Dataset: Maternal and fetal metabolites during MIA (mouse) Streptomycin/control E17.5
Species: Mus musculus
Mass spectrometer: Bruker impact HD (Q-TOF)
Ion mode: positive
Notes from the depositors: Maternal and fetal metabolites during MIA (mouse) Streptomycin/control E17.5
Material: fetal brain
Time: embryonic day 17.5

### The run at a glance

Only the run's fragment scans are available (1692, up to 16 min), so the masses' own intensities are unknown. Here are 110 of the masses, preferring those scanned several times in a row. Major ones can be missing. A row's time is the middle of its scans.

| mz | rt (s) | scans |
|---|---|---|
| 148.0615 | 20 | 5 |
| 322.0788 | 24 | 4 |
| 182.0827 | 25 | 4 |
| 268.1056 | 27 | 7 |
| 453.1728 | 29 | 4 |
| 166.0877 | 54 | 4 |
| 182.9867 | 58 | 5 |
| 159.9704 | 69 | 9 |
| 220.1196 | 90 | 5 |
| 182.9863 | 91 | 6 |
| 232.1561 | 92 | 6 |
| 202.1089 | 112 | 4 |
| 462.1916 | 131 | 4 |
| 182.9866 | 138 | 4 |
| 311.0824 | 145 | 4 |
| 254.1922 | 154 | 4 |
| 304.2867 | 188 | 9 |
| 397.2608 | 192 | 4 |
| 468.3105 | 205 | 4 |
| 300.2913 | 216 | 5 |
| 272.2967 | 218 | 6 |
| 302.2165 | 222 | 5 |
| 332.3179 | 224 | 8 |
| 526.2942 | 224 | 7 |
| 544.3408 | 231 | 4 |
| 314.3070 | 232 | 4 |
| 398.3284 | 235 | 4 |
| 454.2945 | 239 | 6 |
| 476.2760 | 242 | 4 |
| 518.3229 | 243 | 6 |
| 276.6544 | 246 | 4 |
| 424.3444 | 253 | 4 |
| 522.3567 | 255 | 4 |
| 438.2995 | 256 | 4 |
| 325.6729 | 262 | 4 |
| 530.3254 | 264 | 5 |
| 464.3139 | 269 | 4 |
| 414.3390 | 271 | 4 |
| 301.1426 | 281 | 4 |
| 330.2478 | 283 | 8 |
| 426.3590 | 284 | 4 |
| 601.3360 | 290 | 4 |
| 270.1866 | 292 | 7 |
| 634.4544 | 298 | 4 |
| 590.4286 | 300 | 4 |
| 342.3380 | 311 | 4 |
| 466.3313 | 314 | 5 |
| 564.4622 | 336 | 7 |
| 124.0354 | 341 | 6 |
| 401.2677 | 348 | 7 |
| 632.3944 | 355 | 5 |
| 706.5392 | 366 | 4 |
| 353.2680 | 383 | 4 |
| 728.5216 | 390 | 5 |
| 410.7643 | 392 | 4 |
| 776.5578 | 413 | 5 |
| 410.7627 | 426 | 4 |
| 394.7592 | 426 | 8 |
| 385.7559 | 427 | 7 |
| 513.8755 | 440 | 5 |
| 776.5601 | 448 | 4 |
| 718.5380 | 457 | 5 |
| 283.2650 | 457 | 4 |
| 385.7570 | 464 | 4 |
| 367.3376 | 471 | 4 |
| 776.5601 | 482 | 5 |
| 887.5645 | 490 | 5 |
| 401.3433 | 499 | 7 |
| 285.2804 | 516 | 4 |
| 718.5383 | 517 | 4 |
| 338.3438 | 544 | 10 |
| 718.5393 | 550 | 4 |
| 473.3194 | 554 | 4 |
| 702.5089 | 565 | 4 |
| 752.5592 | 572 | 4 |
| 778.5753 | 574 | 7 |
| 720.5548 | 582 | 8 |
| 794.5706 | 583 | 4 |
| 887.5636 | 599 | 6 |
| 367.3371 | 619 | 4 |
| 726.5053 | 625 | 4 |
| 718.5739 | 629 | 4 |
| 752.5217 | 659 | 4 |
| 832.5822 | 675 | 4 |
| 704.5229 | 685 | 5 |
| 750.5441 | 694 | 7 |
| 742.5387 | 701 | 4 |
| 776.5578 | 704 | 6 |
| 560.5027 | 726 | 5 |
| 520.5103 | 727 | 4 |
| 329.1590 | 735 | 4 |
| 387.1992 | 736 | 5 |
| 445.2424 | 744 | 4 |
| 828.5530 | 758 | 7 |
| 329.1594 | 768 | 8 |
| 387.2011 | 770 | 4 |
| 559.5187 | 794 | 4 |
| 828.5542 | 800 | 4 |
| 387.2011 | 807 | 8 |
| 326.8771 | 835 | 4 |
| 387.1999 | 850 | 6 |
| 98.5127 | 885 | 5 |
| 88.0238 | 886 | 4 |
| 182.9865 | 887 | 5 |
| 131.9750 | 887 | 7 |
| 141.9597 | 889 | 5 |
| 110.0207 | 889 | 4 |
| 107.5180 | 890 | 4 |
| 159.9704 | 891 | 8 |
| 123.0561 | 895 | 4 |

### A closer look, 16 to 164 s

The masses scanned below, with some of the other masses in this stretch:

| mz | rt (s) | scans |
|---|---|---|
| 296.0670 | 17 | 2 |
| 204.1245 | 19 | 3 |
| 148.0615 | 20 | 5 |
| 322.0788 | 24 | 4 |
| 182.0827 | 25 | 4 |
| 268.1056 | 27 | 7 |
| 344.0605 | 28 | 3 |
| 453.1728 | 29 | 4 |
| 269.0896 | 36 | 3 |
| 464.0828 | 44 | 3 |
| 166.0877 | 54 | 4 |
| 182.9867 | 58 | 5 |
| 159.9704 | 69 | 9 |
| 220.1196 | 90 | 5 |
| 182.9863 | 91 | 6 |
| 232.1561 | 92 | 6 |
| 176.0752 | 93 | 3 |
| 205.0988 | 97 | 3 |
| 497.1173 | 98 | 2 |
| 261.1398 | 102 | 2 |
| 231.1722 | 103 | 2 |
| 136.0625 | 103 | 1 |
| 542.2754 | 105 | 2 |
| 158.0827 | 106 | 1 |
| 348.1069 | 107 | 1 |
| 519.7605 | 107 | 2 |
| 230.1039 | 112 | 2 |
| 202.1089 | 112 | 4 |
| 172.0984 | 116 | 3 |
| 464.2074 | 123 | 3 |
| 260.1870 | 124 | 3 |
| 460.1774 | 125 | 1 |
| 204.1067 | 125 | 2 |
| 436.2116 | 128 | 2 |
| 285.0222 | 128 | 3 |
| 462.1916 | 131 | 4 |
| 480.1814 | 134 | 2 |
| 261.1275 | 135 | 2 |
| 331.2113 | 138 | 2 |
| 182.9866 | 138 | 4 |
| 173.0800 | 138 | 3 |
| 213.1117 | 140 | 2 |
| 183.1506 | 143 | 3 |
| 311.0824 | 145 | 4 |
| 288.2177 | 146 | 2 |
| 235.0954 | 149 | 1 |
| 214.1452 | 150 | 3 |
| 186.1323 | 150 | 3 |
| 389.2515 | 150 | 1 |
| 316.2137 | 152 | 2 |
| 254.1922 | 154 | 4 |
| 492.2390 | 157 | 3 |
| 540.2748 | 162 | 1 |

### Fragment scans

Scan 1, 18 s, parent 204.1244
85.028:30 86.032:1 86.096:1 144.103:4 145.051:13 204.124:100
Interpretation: Ion formula C9H18NO4+; adduct and structure open. Confidence 1.00.
Peaks: 85.028: C4H5O2+; 144.103: C7H14NO2+ (C2H4O2 lost); 145.051: C6H9O4+ (C3H9N lost); 204.124: precursor

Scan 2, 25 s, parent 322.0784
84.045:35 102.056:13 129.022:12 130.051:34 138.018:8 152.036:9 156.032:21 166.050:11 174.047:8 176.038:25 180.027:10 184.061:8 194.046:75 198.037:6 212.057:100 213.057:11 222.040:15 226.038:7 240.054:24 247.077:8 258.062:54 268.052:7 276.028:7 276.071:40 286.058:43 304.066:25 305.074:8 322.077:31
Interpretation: Ion C11H16NO10+, likely [M+H]+ of C11H15NO10; structure open. Confidence 0.96. Likely class: Carboxylic acids and derivatives.
Peaks: 84.045: C4H6NO+; 102.056: C4H8NO2+; 130.051: C5H8NO3+; 138.018: C6H4NO3+; 152.036: C7H6NO3+; 166.050: C8H8NO3+; 184.061: C8H10NO4+; 194.046: C9H8NO4+; 212.057: C9H10NO5+; 222.040: C10H8NO5+; 226.038: C9H8NO6+; 240.054: C10H10NO6+; 258.062: C10H12NO7+ (CH2O2 + H2O lost); 276.071: C10H14NO8+ (CH2O2 lost); 286.058: C11H12NO8+ (2 H2O lost); 304.066: C11H14NO9+ (H2O lost); 322.077: precursor
Candidates for C11H15NO10 [M+H]+, with the chance of each: O=C(O)CCC(NC(=O)CC(O)(CC(=O)O)C(=O)O)C(=O)O 0.37; O=C(O)CCC(NC(=O)C(O)(CC(=O)O)CC(=O)O)C(=O)O 0.11; NC(CCC(=O)O)C(=O)OC(CC(=O)O)(CC(=O)O)C(=O)O 0.06; other 0.46

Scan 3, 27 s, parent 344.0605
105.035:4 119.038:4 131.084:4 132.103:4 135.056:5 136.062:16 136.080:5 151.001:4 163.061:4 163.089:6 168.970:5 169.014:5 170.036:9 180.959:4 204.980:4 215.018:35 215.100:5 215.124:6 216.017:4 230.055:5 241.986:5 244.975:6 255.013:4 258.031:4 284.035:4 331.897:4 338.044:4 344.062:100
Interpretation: Comes out with scan 2, and together they fit one molecule, C11H15NO10, as [M+H]+ there and [M+Na]+ here. The ion is then C11H15NNaO10+.
Peaks: 105.035: C7H5O+; 136.062: C4H10NO4+; 151.001: C5H4NaO4+; 163.061: C6H11O5+; 169.014: C7H5O5+; 215.018: C6H8NaO7+; 216.017: C7H6NO7+; 344.062: precursor

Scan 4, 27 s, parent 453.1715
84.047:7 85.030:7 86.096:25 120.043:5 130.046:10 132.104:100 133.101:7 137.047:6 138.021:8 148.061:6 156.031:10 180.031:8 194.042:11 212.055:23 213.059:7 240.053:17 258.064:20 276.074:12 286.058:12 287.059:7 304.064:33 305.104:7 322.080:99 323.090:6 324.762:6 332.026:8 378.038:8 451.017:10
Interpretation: Small ions: 86.096 C5H12N+, 85.030 C4H5O2+.

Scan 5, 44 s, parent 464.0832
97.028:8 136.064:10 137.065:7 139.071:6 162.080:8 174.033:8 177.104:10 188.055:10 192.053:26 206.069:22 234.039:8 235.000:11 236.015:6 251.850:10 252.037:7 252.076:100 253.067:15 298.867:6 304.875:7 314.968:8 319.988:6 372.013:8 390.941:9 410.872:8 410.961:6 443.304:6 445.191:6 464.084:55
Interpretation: N(6)-(1,2-dicarboxyethyl)-AMP, O=C(O)CC(Nc1ncnc2c1ncn2C1OC(COP(=O)(O)O)C(O)C1O)C(=O)O; C14H18N5O11P, [M+H]+. No standard was run. Confidence 0.98.
Peaks: 97.028: C5H5O2+; 139.071: C3H11N2O4+; 464.084: precursor
Candidates for C14H18N5O11P [M+H]+, with the chance of each: N(6)-(1,2-dicarboxyethyl)-AMP, O=C(O)CC(Nc1ncnc2c1ncn2C1OC(COP(=O)(O)O)C(O)C1O)C(=O)O 0.98; other 0.02

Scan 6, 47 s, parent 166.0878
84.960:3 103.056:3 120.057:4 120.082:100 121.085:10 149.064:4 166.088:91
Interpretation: Level 2: Phenylalanine | C9H11NO2 | [M+H]+ | NC(Cc1ccccc1)C(=O)O No standard was run, so an isomer is possible.
Peaks: 103.056: C8H7+ (CH5NO2 lost); 120.082: C8H10N+ (CH2O2 lost); 166.088: precursor

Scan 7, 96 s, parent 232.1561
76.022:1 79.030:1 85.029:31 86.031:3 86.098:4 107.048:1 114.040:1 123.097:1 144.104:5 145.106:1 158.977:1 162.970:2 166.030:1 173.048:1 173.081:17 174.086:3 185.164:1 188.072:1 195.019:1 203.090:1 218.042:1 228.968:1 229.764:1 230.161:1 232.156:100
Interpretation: [M+H]+ of CAR 4:0, C11H21NO4 (rule-based lipid annotation). The spectrum gives chain length, not branching or attachment site.
Peaks: 85.029: C4H5O2+; 86.098: C5H12N+; 107.048: C7H7O+; 144.104: C7H14NO2+ (C4H8O2 lost); 173.081: C8H13O4+ (C3H9N lost); 232.156: precursor

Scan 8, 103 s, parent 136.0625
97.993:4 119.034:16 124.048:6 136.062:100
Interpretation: Ion formula C5H6N5+; adduct and structure open. Confidence 0.93.
Peaks: 119.034: C5H3N4+ (NH3 lost); 136.062: precursor

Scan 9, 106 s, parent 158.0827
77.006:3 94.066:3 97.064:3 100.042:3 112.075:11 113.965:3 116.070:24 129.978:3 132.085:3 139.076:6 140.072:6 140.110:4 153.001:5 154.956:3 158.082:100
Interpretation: Ion C7H12NO3+, likely [M+H]+ of C7H11NO3; structure open. Confidence 0.93. Likely class: Carboxylic acids and derivatives.
Peaks: 94.066: C6H8N+ (CH2O2 + H2O lost); 97.064: C6H9O+ (CH3NO2 lost); 112.075: C6H10NO+ (CH2O2 lost); 116.070: C5H10NO2+ (C2H2O lost); 140.072: C7H10NO2+ (H2O lost); 158.082: precursor
Candidates for C7H11NO3 [M+H]+, with the chance of each: N-acetylproline, CC(=O)N1CCCC1C(=O)O 0.39; other 0.61

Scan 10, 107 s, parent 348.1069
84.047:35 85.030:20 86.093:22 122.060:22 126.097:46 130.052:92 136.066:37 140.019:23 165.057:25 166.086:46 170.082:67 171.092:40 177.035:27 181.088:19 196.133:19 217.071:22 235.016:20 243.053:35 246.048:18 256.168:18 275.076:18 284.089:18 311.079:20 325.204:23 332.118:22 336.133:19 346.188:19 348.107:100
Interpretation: Neutral losses: CH2O2 + H2O to 284.089. Small ions: 85.030 C4H5O2+.

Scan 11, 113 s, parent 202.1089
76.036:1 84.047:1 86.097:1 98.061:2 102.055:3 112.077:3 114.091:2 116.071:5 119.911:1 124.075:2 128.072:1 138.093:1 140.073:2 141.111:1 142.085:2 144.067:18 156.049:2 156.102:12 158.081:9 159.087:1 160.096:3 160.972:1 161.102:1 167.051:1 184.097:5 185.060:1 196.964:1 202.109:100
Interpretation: Ion formula C9H16NO4+; adduct and structure open. Confidence 1.00. Likely class: Carboxylic acids and derivatives.
Peaks: 98.061: C5H8NO+; 102.055: C4H8NO2+; 112.077: C6H10NO+ (C3H6O3 lost); 114.091: C6H12NO+ (C3H4O3 lost); 116.071: C5H10NO2+ (C4H6O2 lost); 124.075: C7H10NO+ (C2H6O3 lost); 138.093: C8H12NO+ (CH2O2 + H2O lost); 140.073: C7H10NO2+ (C2H6O2 lost); 144.067: C6H10NO3+ (C3H6O lost); 156.102: C8H14NO2+ (CH2O2 lost); 158.081: C7H12NO3+ (C2H4O lost); 184.097: C9H14NO3+ (H2O lost); 202.109: precursor

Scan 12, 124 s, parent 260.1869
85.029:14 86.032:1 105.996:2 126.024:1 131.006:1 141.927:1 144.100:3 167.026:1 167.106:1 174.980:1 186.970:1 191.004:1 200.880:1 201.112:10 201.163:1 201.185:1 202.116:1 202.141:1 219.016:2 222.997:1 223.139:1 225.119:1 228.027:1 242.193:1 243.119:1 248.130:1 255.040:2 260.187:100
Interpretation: Ion formula C13H26NO4+; adduct and structure open. Confidence 0.96. Likely class: Fatty Acyls.
Peaks: 85.029: C4H5O2+; 167.106: C10H15O2+; 201.112: C10H17O4+ (C3H9N lost); 201.185: C12H25O2+ (CHNO2 lost); 260.187: precursor

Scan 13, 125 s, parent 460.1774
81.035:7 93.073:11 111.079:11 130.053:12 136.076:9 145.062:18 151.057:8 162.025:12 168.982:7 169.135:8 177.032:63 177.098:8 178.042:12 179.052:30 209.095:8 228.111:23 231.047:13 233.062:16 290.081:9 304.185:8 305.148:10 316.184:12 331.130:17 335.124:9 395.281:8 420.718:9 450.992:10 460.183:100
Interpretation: Small ions: 81.035 C5H5O+.

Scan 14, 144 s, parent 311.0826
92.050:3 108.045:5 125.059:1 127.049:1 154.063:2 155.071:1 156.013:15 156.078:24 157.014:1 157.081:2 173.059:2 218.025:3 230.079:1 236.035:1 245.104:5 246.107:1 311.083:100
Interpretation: [M+H]+, C12H14N4O4S, COc1cc(NS(=O)(=O)c2ccc(N)cc2)nc(OC)n1, Sulfadimethoxine [level 2] Ambiguous: Sulfadoxine (COc1ncnc(NS(=O)(=O)c2ccc(N)cc2)c1OC) fits too.
Peaks: 92.050: C6H6N+; 108.045: C6H6NO+; 127.049: C5H7N2O2+; 155.071: C8H11O3+; 156.013: C6H6NO2S+; 156.078: C6H10N3O2+; 218.025: C6H8N3O4S+ (C6H7N lost); 245.104: C12H13N4O2+ (H2O2S lost); 311.083: precursor

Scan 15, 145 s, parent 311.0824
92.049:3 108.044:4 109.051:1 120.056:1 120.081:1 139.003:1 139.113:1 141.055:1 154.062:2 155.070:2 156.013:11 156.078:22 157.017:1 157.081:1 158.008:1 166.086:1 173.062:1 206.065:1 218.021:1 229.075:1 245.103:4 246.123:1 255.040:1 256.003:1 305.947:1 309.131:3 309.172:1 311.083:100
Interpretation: [M+H]+ of C12H14N4O4S: Sulfadimethoxine, COc1cc(NS(=O)(=O)c2ccc(N)cc2)nc(OC)n1, or an isomer much like it. Confidence 0.97. Likely class: Benzene and substituted derivatives.
Peaks: 92.049: C6H6N+; 108.044: C6H6NO+; 154.062: C6H8N3O2+; 156.013: C6H6NO2S+; 156.078: C6H10N3O2+; 245.103: C12H13N4O2+ (H2O2S lost); 311.083: precursor
Candidates for C12H14N4O4S [M+H]+, with the chance of each: Sulfadimethoxine, COc1cc(NS(=O)(=O)c2ccc(N)cc2)nc(OC)n1 0.39; sulphamoprine, COc1cc(OC)nc(NS(=O)(=O)c2ccc(N)cc2)n1 0.09; Sulfadoxine, COc1ncnc(NS(=O)(=O)c2ccc(N)cc2)c1OC 0.05; other 0.47

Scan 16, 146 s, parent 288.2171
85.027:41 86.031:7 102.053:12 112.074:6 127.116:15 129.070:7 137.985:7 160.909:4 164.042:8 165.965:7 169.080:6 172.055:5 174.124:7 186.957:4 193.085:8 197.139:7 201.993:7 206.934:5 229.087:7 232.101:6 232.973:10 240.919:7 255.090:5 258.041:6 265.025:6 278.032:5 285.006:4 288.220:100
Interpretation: Ion formula probably C15H30NO4+.

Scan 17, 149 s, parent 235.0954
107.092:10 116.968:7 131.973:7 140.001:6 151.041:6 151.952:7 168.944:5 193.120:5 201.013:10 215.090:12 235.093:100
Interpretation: Ion formula probably C11H16NaO4+. This ion alone may not settle the call.

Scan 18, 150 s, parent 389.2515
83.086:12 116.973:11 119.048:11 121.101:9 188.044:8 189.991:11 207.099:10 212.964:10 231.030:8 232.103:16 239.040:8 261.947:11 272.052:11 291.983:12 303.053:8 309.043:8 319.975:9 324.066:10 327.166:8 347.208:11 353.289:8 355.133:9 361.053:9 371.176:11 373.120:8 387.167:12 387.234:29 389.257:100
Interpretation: Neutral losses: C3H6 to 347.208. Small ions: 83.086 C6H11+.

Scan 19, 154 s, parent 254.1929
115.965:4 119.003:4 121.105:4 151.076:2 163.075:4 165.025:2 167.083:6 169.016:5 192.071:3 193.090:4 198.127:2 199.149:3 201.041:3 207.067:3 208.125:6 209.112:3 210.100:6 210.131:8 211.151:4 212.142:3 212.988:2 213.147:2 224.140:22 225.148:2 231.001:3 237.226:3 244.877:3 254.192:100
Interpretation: Ion formula probably C18H24N+. This scan alone may not settle the call.

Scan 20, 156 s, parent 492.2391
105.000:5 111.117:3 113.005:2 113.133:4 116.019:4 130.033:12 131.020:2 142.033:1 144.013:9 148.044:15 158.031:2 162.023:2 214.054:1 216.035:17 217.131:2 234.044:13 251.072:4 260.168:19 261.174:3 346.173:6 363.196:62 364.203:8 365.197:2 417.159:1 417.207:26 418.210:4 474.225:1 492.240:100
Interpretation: Ion C21H38N3O8S+, likely [M+H]+ of C21H37N3O8S; structure open. Confidence 0.94. Likely class: Carboxylic acids and derivatives.
Peaks: 105.000: C3H5O2S+; 111.117: C8H15+; 113.133: C8H17+; 116.019: C4H6NOS+; 130.033: C5H8NOS+; 148.044: C5H10NO2S+; 216.035: C8H10NO4S+; 234.044: C8H12NO5S+; 363.196: C16H31N2O5S+; 417.207: C19H33N2O6S+ (C2H5NO2 lost); 492.240: precursor

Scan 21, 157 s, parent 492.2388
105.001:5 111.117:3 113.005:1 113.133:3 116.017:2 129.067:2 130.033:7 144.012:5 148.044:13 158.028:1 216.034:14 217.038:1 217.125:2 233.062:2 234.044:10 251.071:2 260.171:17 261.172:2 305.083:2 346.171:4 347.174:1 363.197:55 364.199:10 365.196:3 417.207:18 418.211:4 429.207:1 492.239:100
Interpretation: Ion C21H38N3O8S+, likely [M+H]+ of C21H37N3O8S; structure open. Confidence 0.95. Likely class: Carboxylic acids and derivatives.
Peaks: 105.001: C3H5O2S+; 111.117: C8H15+; 113.133: C8H17+; 130.033: C5H8NOS+; 144.012: C5H6NO2S+; 148.044: C5H10NO2S+; 216.034: C8H10NO4S+; 234.044: C8H12NO5S+; 260.171: C13H26NO2S+; 346.171: C16H28NO5S+; 363.197: C16H31N2O5S+; 417.207: C19H33N2O6S+ (C2H5NO2 lost); 492.239: precursor

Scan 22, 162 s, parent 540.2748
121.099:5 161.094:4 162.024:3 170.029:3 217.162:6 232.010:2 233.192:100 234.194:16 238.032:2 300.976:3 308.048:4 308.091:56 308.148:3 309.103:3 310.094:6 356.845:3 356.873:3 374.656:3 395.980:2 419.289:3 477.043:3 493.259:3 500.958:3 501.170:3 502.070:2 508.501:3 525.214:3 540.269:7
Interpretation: Ion C26H42N3O7S+, likely [M+H]+ of C26H41N3O7S; structure open. Confidence 0.91. Likely class: Carboxylic acids and derivatives.
Peaks: 121.099: C4H13N2O2+; 233.192: C16H25O+

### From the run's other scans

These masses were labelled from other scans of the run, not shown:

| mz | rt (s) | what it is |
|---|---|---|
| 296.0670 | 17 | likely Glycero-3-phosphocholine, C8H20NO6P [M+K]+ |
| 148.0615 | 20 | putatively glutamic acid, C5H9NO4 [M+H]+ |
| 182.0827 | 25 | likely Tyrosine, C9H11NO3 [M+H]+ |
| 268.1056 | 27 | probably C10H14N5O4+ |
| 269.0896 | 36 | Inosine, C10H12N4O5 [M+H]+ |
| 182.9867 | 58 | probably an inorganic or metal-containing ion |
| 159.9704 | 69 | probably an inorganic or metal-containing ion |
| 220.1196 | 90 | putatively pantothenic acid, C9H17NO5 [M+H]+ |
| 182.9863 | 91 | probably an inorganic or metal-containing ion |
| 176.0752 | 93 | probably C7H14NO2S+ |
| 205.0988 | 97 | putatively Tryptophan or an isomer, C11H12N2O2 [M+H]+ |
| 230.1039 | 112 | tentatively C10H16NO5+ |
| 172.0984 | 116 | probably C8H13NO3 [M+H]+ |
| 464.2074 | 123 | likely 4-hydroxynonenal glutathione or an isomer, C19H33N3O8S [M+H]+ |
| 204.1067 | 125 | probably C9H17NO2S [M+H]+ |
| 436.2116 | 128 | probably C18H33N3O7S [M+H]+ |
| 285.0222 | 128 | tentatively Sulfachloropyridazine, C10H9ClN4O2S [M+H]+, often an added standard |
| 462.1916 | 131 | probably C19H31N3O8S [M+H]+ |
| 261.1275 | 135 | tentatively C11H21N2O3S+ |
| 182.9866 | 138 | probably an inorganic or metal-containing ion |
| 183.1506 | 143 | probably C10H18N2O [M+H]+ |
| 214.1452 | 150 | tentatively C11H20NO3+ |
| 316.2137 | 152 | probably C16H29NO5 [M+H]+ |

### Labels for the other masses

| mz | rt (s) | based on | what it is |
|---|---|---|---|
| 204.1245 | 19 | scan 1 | C9H18NO4+ |
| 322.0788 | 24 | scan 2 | probably C11H15NO10 [M+H]+ |
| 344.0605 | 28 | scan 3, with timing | probably [M+Na]+ of the molecule that gives 322.0788 (C11H15NO10) |
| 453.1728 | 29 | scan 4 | no label |
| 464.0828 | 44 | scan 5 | N(6)-(1,2-dicarboxyethyl)-AMP, C14H18N5O11P [M+H]+ |
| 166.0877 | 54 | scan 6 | putatively Phenylalanine, C9H11NO2 [M+H]+ |
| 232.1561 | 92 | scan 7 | CAR 4:0, C11H21NO4 [M+H]+ |
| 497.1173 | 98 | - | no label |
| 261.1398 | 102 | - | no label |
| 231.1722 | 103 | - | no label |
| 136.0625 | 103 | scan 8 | C5H6N5+ |
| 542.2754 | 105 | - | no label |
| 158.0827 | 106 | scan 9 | probably C7H11NO3 [M+H]+ |
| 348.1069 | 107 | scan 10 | no label |
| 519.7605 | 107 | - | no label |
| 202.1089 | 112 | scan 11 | C9H16NO4+ |
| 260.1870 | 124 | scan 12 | C13H26NO4+ |
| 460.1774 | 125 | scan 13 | no label |
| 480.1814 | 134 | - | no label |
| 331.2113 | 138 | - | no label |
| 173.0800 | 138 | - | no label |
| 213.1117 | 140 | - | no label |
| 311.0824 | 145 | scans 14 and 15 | putatively Sulfadimethoxine or an isomer, C12H14N4O4S [M+H]+, often an added standard |
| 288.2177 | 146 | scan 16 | tentatively C15H30NO4+ |
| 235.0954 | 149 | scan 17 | tentatively C11H16NaO4+ |
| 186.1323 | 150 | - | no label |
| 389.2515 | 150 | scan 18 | no label |
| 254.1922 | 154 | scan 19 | tentatively C18H24N+ |
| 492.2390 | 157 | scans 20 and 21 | probably C21H37N3O8S [M+H]+ |
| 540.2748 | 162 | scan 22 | probably C26H41N3O7S [M+H]+ |

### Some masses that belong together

- At 24 s, 2 masses probably come from one molecule, C11H15NO10: 322.0788 [M+H]+ and 344.0605 [M+Na]+.